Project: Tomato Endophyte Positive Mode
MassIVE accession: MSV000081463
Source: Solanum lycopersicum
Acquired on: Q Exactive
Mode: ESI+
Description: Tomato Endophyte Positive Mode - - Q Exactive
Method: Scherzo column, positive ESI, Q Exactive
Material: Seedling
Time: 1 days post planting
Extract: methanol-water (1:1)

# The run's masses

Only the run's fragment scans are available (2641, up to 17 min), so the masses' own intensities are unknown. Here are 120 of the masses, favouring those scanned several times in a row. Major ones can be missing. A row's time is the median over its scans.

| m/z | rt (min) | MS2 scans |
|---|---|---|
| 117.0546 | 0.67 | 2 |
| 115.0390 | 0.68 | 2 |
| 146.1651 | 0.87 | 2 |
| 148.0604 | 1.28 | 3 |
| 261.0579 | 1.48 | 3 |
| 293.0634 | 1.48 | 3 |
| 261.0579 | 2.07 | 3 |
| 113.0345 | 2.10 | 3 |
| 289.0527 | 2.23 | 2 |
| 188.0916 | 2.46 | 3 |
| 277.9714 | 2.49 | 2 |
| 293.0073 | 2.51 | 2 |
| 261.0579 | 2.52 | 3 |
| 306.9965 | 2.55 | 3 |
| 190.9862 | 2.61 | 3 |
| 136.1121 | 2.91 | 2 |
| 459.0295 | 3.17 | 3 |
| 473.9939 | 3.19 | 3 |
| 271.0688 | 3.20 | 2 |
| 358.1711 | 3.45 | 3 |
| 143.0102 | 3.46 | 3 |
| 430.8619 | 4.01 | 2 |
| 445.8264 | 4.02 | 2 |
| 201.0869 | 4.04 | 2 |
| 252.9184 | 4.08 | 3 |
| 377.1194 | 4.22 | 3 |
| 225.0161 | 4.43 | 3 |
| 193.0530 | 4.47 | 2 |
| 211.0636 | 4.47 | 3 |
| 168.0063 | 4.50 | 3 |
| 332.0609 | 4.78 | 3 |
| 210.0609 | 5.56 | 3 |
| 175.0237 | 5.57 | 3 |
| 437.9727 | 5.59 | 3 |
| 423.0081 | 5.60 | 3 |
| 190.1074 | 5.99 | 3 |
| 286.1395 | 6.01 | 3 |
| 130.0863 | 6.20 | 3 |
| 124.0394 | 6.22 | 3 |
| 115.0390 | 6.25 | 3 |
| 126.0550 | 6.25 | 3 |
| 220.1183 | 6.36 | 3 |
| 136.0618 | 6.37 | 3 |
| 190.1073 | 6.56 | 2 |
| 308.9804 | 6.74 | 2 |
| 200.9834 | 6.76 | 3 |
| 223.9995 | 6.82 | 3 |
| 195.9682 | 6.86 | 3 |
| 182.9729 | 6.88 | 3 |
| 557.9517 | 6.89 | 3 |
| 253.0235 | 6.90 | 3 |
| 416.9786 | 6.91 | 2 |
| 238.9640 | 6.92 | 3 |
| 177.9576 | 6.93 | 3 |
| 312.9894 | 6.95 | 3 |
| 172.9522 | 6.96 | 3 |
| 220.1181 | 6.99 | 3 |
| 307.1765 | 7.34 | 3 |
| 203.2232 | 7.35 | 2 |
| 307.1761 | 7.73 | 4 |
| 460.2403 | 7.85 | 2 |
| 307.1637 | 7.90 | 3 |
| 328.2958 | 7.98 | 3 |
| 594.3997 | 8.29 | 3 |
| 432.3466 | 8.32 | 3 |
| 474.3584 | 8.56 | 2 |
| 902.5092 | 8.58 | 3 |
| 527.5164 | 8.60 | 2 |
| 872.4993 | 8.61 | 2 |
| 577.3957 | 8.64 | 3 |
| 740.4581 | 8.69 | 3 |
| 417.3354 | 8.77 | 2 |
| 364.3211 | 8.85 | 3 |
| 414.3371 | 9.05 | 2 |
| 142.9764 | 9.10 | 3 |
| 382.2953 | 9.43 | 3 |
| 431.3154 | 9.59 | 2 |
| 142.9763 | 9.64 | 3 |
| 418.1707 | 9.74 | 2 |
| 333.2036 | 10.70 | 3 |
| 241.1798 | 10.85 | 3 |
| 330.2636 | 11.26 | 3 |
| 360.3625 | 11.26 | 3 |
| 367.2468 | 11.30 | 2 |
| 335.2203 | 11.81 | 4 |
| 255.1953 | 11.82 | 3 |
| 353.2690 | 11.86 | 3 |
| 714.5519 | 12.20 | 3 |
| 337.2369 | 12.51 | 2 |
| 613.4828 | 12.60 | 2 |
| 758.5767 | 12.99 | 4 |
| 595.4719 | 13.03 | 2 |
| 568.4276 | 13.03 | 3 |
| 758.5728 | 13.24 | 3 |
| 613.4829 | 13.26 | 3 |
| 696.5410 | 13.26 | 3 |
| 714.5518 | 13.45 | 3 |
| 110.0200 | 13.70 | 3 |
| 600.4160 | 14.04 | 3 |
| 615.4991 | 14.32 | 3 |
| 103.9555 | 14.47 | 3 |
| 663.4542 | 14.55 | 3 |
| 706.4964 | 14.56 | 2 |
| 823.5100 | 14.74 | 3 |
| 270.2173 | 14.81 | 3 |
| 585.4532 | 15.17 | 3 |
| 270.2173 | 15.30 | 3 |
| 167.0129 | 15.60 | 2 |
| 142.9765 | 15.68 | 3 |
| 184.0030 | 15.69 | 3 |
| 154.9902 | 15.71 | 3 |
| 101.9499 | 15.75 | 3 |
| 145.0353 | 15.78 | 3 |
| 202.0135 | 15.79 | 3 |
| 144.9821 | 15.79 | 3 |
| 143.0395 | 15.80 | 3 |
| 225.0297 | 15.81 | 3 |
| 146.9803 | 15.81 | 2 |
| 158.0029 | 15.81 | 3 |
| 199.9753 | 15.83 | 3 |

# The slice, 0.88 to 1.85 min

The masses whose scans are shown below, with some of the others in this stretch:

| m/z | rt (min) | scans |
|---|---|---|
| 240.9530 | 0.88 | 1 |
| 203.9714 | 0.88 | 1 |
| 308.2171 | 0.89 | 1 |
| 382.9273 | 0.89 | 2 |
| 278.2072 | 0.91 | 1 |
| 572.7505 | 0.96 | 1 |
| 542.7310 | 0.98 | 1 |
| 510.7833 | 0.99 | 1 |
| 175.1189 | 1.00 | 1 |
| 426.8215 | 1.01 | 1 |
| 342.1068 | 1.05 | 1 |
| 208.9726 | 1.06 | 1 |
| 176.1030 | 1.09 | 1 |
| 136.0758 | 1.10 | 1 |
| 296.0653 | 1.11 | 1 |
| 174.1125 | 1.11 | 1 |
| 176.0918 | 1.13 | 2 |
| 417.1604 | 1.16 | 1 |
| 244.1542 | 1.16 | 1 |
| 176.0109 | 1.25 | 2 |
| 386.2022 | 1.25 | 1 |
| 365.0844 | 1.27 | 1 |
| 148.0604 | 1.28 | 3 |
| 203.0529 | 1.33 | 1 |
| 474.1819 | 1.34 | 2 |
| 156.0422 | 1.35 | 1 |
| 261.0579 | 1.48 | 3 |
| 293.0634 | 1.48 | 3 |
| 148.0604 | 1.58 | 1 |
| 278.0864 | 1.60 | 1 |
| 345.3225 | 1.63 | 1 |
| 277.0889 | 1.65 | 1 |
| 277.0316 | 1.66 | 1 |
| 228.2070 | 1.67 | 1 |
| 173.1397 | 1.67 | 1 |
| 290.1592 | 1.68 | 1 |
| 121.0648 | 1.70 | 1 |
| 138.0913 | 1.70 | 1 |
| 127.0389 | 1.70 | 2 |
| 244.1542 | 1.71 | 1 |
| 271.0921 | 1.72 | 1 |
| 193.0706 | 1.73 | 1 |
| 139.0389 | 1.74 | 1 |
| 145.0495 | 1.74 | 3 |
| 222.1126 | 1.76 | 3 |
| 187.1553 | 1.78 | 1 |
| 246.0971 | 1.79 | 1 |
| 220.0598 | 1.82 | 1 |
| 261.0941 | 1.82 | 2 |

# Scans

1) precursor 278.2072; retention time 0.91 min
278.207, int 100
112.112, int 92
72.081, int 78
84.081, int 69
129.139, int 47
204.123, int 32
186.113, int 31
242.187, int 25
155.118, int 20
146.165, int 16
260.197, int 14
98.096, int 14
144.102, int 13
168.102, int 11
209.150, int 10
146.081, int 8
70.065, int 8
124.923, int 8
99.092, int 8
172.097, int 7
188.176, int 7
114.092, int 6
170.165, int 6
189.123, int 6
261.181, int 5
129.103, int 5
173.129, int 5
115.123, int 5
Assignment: Likely formula C12H27N3O4 ([M+H]+, ion C12H28N3O4+).
Peak assignments:
  70.065 C4H8N+
  72.081 C4H10N+
  84.081 C5H10N+ (loss of C7H18N2O4)
  98.096 C6H12N+ (loss of C6H16N2O4)
  99.092 C5H11N2+ (loss of C7H17NO4)
  112.112 C7H14N+ (loss of C5H14N2O4)
  114.092 C6H12NO+ (loss of C6H16N2O3)
  115.123 C6H15N2+ (loss of C6H13NO4)
  129.103 C6H13N2O+ (loss of C6H15NO3)
  129.139 C7H17N2+ (loss of C5H11NO4)
  144.102 C7H14NO2+ (loss of C5H14N2O2)
  146.081 C6H12NO3+ (loss of C6H16N2O)
  146.165 C7H20N3+ (loss of C5H8O4)
  168.102 C9H14NO2+
  170.165 C9H20N3+ (loss of C3H8O4)
  173.129 C8H17N2O2+ (loss of C4H11NO2)
  186.113 C9H16NO3+
  188.176 C9H22N3O+ (loss of C3H6O3)
  189.123 C8H17N2O3+ (loss of C4H11NO)
  204.123 C9H18NO4+ (loss of C3H10N2)
  209.150 C8H21N2O4+ (loss of C4H7N)
  242.187 C12H24N3O2+ (loss of 2 H2O)
  260.197 C12H26N3O3+ (loss of H2O)
  261.181 C12H25N2O4+ (loss of NH3)
  278.207 C12H28N3O4+ precursor

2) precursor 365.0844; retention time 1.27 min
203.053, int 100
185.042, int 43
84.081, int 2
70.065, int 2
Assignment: The ion is C15H18NaO9+. This ion alone may not settle the call.
Peak assignments:
  185.042 C6H10NaO5+ (loss of C9H8O4)
  203.053 C6H12NaO6+ (loss of C9H6O3)

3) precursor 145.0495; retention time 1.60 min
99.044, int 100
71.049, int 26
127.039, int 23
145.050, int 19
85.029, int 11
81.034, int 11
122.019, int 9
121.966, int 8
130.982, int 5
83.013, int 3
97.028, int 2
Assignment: The ion is C6H9O4+.
Peak assignments:
  71.049 C4H7O+ (loss of C2H2O3)
  81.034 C5H5O+ (loss of CH2O2 + H2O)
  85.029 C4H5O2+ (loss of C2H4O2)
  99.044 C5H7O2+ (loss of CH2O2)
  127.039 C6H7O3+ (loss of H2O)
  145.050 C6H9O4+ precursor

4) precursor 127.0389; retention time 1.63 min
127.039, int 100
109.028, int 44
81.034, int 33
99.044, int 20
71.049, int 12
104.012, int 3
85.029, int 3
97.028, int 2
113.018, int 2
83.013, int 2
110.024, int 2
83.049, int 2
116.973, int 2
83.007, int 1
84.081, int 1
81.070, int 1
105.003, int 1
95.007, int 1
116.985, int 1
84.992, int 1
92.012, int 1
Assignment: Level 3: related to the [M+H]+ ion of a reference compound, Cc1cc(O)c(C)o1, with +O -H2 (+13.9793 Da). (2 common, 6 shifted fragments) Likely C6H6O3, observed as [M+H]+. The scaffold is a hypothesis.
Peak assignments:
  71.049 C4H7O+ (loss of C2O2)
  81.034 C5H5O+ (loss of CH2O2)
  83.013 C4H3O2+ (loss of C2H4O)
  84.992 C3HO3+ (loss of C3H6)
  85.029 C4H5O2+ (loss of C2H2O)
  99.044 C5H7O2+ (loss of CO)
  109.028 C6H5O2+ (loss of H2O)
  127.039 C6H7O3+ precursor

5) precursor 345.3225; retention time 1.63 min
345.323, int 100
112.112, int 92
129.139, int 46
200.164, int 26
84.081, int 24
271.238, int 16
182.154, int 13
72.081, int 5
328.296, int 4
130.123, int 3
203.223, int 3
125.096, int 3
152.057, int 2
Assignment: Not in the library, but it fragments like 3-hydroxydecanoyl spermine (CCCCCCCC(O)CC(=O)NCCCNCCCCNCCCN) offset by -28.0313 = -C2H4. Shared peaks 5, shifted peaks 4. Ion C18H41N4O2+, neutral C18H40N4O2. Probably C2H4 fewer (chain two carbons shorter); the site is not known. The formula is firmer than the structure.
Peak assignments:
  72.081 C4H10N+
  84.081 C5H10N+
  112.112 C7H14N+
  129.139 C7H17N2+
  182.154 C11H20NO+
  200.164 C11H22NO2+ (loss of C7H19N3)
  271.238 C15H31N2O2+ (loss of C3H10N2)
  345.323 C18H41N4O2+ precursor

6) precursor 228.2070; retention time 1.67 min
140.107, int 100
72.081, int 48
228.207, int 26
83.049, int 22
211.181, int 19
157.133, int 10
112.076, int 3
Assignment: Level 3: related to the [M+H]+ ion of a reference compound, CCCC(=O)NCCCCNCCCN, with +C (+12.0000 Da). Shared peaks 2, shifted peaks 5. So [M+H]+ of C12H25N3O. Treat the relationship as a lead only.
Peak assignments:
  72.081 C4H10N+ (loss of C8H16N2O)
  83.049 C5H7O+ (loss of C7H19N3)
  112.076 C6H10NO+ (loss of C6H16N2)
  140.107 C8H14NO+ (loss of C4H12N2)
  157.133 C8H17N2O+ (loss of C4H9N)
  211.181 C12H23N2O+ (loss of NH3)
  228.207 C12H26N3O+ precursor

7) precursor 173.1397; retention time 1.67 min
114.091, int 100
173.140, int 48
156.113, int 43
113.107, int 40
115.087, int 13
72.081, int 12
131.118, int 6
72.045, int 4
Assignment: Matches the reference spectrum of Acetylagmatine. Formula C7H16N4O, ion [M+H]+, structure CC(=O)NCCCCN=C(N)N.
Peak assignments:
  113.107 C6H13N2+ (loss of CH4N2O)
  114.091 C6H12NO+ (piece *CCCCNC(C)=O)
  115.087 C5H11N2O+ (loss of C2H6N2)
  131.118 C6H15N2O+ (loss of CH2N2)
  156.113 C7H14N3O+ (loss of NH3)
  173.140 C7H17N4O+ precursor

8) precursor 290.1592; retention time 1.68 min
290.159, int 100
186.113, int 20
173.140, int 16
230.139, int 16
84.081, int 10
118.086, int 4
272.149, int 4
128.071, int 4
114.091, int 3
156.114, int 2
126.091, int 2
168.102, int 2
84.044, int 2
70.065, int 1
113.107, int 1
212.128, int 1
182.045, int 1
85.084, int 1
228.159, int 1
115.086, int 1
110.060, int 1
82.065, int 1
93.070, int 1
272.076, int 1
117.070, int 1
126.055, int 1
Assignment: The ion is C13H24NO6+.
Peak assignments:
  70.065 C4H8N+
  82.065 C5H8N+
  84.044 C4H6NO+
  84.081 C5H10N+
  110.060 C6H8NO+ (loss of C7H16O5)
  114.091 C6H12NO+ (loss of C7H12O5)
  118.086 C5H12NO2+ (loss of C8H12O4)
  126.091 C7H12NO+ (loss of C6H12O5)
  128.071 C6H10NO2+ (loss of C7H14O4)
  168.102 C9H14NO2+ (loss of C4H10O4)
  186.113 C9H16NO3+ (loss of C4H8O3)
  212.128 C11H18NO3+ (loss of C2H6O3)
  228.159 C12H22NO3+ (loss of CH2O3)
  230.139 C11H20NO4+ (loss of C2H4O2)
  272.149 C13H22NO5+ (loss of H2O)
  290.159 C13H24NO6+ precursor

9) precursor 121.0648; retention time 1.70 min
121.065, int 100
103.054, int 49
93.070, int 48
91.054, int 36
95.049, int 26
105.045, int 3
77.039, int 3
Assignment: The ion is C8H9O+.
Peak assignments:
  77.039 C6H5+ (loss of C2H4O)
  91.054 C7H7+ (loss of CH2O)
  93.070 C7H9+ (loss of CO)
  95.049 C6H7O+ (loss of C2H2)
  103.054 C8H7+ (loss of H2O)
  121.065 C8H9O+ precursor

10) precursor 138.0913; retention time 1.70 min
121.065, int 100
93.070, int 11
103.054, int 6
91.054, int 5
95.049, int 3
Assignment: The ion is C8H12NO+. Class: Benzene and substituted derivatives.
Peak assignments:
  91.054 C7H7+ (loss of CH5NO)
  93.070 C7H9+ (loss of CH3NO)
  103.054 C8H7+ (loss of H2O + NH3)
  121.065 C8H9O+ (loss of NH3)

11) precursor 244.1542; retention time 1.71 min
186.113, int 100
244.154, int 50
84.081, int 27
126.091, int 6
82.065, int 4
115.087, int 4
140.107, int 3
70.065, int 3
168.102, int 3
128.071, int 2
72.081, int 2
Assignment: The ion is C12H22NO4+.
Peak assignments:
  84.081 C5H10N+ (loss of C7H12O4)
  126.091 C7H12NO+ (loss of C5H10O3)
  186.113 C9H16NO3+ (loss of C3H6O)
  244.154 C12H22NO4+ precursor

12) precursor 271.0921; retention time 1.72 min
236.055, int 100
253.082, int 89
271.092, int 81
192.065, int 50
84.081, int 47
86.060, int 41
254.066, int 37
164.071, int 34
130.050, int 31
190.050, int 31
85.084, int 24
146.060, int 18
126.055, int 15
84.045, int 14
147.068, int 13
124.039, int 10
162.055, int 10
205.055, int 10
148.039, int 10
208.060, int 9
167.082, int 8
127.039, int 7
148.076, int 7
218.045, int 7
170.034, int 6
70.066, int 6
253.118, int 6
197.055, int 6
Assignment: Likely formula C11H14N2O6 ([M+H]+, ion C11H15N2O6+). Class: Carboxylic acids and derivatives.
Peak assignments:
  70.066 C4H8N+
  84.045 C4H6NO+ (loss of C7H9NO5)
  84.081 C5H10N+ (loss of C6H5NO6)
  86.060 C4H8NO+ (loss of C7H7NO5)
  124.039 C6H6NO2+ (loss of C5H9NO4)
  126.055 C6H8NO2+ (loss of C5H7NO4)
  127.039 C6H7O3+ (loss of C5H8N2O3)
  130.050 C5H8NO3+ (loss of C6H7NO3)
  146.060 C9H8NO+ (loss of C2H7NO5)
  147.068 C9H9NO+•
  148.039 C8H6NO2+ (loss of C3H9NO4)
  148.076 C9H10NO+ (loss of C2H5NO5)
  162.055 C9H8NO2+ (loss of C2H7NO4)
  164.071 C9H10NO2+ (loss of C2H5NO4)
  167.082 C8H11N2O2+ (loss of C3H4O4)
  190.050 C10H8NO3+
  192.065 C10H10NO3+ (loss of CH5NO3)
  197.055 C8H9N2O4+ (loss of C3H6O2)
  208.060 C10H10NO4+ (loss of CH5NO2)
  218.045 C11H8NO4+ (loss of 2 H2O + NH3)
  236.055 C11H10NO5+ (loss of H2O + NH3)
  253.082 C11H13N2O5+ (loss of H2O)
  254.066 C11H12NO6+ (loss of NH3)
  271.092 C11H15N2O6+ precursor

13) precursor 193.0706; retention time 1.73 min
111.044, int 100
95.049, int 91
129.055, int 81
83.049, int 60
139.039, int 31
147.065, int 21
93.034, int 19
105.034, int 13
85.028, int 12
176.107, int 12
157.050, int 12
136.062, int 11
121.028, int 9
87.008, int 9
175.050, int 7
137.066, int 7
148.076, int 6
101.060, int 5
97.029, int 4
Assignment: Level 2: Quinic acid | C7H12O6 | [M+H]+ | O=C(O)C1(O)CC(O)C(O)C(O)C1. Compound class: Organic oxygen compounds > Organooxygen compounds.
Peak assignments:
  83.049 C5H7O+ (loss of C2H6O5)
  85.028 C4H5O2+ (loss of C3H8O4)
  87.008 C3H3O3+ (loss of C4H10O3)
  93.034 C6H5O+
  95.049 C6H7O+
  97.029 C5H5O2+
  101.060 C5H9O2+ (loss of C2H4O4)
  111.044 C6H7O2+
  121.028 C7H5O2+
  129.055 C6H9O3+ (loss of CH2O2 + H2O)
  139.039 C7H7O3+ (loss of 3 H2O)
  147.065 C6H11O4+ (loss of CH2O2)
  157.050 C7H9O4+ (loss of 2 H2O)

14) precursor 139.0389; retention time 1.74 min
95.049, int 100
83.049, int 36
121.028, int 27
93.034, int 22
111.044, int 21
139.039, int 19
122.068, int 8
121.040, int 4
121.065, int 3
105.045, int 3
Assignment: The ion is C7H7O3+. May be an in-source fragment.
Peak assignments:
  83.049 C5H7O+ (loss of C2O2)
  93.034 C6H5O+ (loss of CH2O2)
  95.049 C6H7O+ (loss of CO2)
  111.044 C6H7O2+ (loss of CO)
  121.028 C7H5O2+ (loss of H2O)
  139.039 C7H7O3+ precursor

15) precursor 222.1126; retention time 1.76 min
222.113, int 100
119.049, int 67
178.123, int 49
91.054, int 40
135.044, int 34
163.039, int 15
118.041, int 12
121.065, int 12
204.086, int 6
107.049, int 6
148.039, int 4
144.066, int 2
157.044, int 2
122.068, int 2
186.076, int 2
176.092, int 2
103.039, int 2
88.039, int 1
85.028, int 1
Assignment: The ion is C12H16NO3+.
Peak assignments:
  91.054 C7H7+ (loss of C5H9NO3)
  107.049 C7H7O+ (loss of C5H9NO2)
  118.041 C8H6O+•
  119.049 C8H7O+ (loss of C4H9NO2)
  121.065 C8H9O+ (loss of C4H7NO2)
  135.044 C8H7O2+ (loss of C4H9NO)
  148.039 C8H6NO2+ (loss of C4H10O)
  163.039 C9H7O3+ (loss of C3H9N)
  178.123 C11H16NO+ (loss of CO2)
  222.113 C12H16NO3+ precursor

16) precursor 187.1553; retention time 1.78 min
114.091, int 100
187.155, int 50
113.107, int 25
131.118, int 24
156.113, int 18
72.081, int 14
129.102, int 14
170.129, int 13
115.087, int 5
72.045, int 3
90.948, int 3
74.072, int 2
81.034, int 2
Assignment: Likely formula C8H18N4O ([M+H]+, ion C8H19N4O+). Class: Carboxylic acids and derivatives.
Peak assignments:
  72.081 C4H10N+ (loss of C4H9N3O)
  113.107 C6H13N2+ (loss of C2H6N2O)
  114.091 C6H12NO+ (loss of C2H7N3)
  115.087 C5H11N2O+ (loss of C3H8N2)
  129.102 C6H13N2O+ (loss of C2H6N2)
  131.118 C6H15N2O+ (loss of C2H4N2)
  156.113 C7H14N3O+ (loss of CH5N)
  170.129 C8H16N3O+ (loss of NH3)
  187.155 C8H19N4O+ precursor
Candidates for C8H18N4O [M+H]+, with the chance of each:
  0.13 CN=C(N)NCCCCNC(C)=O (in silico)
  0.87 none of these

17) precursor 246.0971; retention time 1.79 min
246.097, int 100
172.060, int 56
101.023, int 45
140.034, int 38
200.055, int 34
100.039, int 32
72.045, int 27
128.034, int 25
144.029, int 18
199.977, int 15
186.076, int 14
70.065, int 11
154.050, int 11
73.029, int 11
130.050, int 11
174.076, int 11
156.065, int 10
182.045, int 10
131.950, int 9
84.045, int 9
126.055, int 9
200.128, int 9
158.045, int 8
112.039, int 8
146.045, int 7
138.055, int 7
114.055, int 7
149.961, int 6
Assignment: The ion is C10H16NO6+.
Peak assignments:
  70.065 C4H8N+ (loss of C6H8O6)
  72.045 C3H6NO+ (loss of C7H10O5)
  73.029 C3H5O2+ (loss of C7H11NO4)
  84.045 C4H6NO+ (loss of C6H10O5)
  100.039 C4H6NO2+ (loss of C6H10O4)
  101.023 C4H5O3+ (loss of C6H11NO3)
  112.039 C5H6NO2+ (loss of C5H10O4)
  114.055 C5H8NO2+ (loss of C5H8O4)
  126.055 C6H8NO2+ (loss of C4H8O4)
  128.034 C5H6NO3+ (loss of C5H10O3)
  130.050 C5H8NO3+ (loss of C5H8O3)
  138.055 C7H8NO2+ (loss of C3H8O4)
  140.034 C6H6NO3+ (loss of C4H10O3)
  144.029 C5H6NO4+ (loss of C5H10O2)
  146.045 C5H8NO4+ (loss of C5H8O2)
  154.050 C7H8NO3+ (loss of C3H8O3)
  156.065 C7H10NO3+ (loss of C3H6O3)
  158.045 C6H8NO4+ (loss of C4H8O2)
  172.060 C7H10NO4+ (loss of C3H6O2)
  174.076 C7H12NO4+ (loss of C3H4O2)
  182.045 C8H8NO4+
  186.076 C8H12NO4+ (loss of C2H4O2)
  200.055 C8H10NO5+ (loss of C2H6O)
  246.097 C10H16NO6+ precursor

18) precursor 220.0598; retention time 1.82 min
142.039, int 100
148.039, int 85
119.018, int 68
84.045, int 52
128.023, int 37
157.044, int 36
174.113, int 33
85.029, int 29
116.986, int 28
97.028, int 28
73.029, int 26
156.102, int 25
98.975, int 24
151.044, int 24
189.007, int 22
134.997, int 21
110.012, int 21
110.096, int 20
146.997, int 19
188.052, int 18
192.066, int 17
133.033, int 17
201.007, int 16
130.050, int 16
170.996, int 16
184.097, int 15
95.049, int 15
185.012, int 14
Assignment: Neutral losses: CO to 192.066. By mass alone: 97.028 C5H5O2+, 95.049 C6H7O+, 85.029 C4H5O2+, 84.045 C4H6NO+, 73.029 C3H5O2+.

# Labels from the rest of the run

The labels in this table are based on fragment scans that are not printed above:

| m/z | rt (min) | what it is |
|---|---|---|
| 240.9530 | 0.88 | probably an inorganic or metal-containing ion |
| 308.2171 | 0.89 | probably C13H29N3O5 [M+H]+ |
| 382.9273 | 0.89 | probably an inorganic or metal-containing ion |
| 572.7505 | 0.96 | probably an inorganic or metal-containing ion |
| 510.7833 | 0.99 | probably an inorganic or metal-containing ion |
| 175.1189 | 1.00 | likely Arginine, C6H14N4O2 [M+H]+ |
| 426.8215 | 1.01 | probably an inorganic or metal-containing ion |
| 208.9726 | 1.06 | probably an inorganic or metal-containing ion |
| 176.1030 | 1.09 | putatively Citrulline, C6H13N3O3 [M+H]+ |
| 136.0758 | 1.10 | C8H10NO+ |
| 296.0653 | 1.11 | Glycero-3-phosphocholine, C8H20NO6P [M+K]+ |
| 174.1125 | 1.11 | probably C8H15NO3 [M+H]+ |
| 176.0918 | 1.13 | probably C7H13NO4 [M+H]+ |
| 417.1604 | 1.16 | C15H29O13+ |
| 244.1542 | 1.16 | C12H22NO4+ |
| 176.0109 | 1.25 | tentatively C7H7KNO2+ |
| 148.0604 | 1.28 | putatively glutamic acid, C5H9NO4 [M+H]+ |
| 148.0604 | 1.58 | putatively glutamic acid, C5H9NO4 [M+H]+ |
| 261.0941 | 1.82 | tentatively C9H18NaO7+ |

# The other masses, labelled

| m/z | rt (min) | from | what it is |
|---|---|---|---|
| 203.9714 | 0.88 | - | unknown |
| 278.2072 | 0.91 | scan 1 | probably C12H27N3O4 [M+H]+ |
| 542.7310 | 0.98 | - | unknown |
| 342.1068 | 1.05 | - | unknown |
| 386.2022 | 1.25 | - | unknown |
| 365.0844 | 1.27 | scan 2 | probably C15H18NaO9+ |
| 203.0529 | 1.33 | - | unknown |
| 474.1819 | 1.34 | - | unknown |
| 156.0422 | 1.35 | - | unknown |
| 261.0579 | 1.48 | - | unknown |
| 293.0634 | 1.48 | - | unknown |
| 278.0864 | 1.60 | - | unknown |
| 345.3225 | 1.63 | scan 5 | C18H41N4O2+ |
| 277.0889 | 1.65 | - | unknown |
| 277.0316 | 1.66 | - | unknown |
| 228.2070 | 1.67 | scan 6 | probably C12H25N3O [M+H]+ |
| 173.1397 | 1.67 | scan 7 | putatively Acetylagmatine, C7H16N4O [M+H]+ |
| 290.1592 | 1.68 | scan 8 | C13H24NO6+ |
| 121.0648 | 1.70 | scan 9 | C8H9O+ |
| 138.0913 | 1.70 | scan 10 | C8H12NO+ |
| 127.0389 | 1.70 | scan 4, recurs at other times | probably C6H6O3 [M+H]+ (perhaps background, or a peak's tail) |
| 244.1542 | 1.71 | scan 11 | C12H22NO4+ |
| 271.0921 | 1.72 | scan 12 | probably C11H14N2O6 [M+H]+ |
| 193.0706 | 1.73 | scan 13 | putatively Quinic acid, C7H12O6 [M+H]+ |
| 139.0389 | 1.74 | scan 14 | C7H7O3+ |
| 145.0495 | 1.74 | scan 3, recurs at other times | C6H9O4+ (perhaps background, or a peak's tail) |
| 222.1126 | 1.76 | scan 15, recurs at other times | C12H16NO3+ (perhaps background, or a peak's tail) |
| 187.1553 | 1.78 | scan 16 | probably C8H18N4O [M+H]+ |
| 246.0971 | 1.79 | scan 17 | C10H16NO6+ |
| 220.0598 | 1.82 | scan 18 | unknown |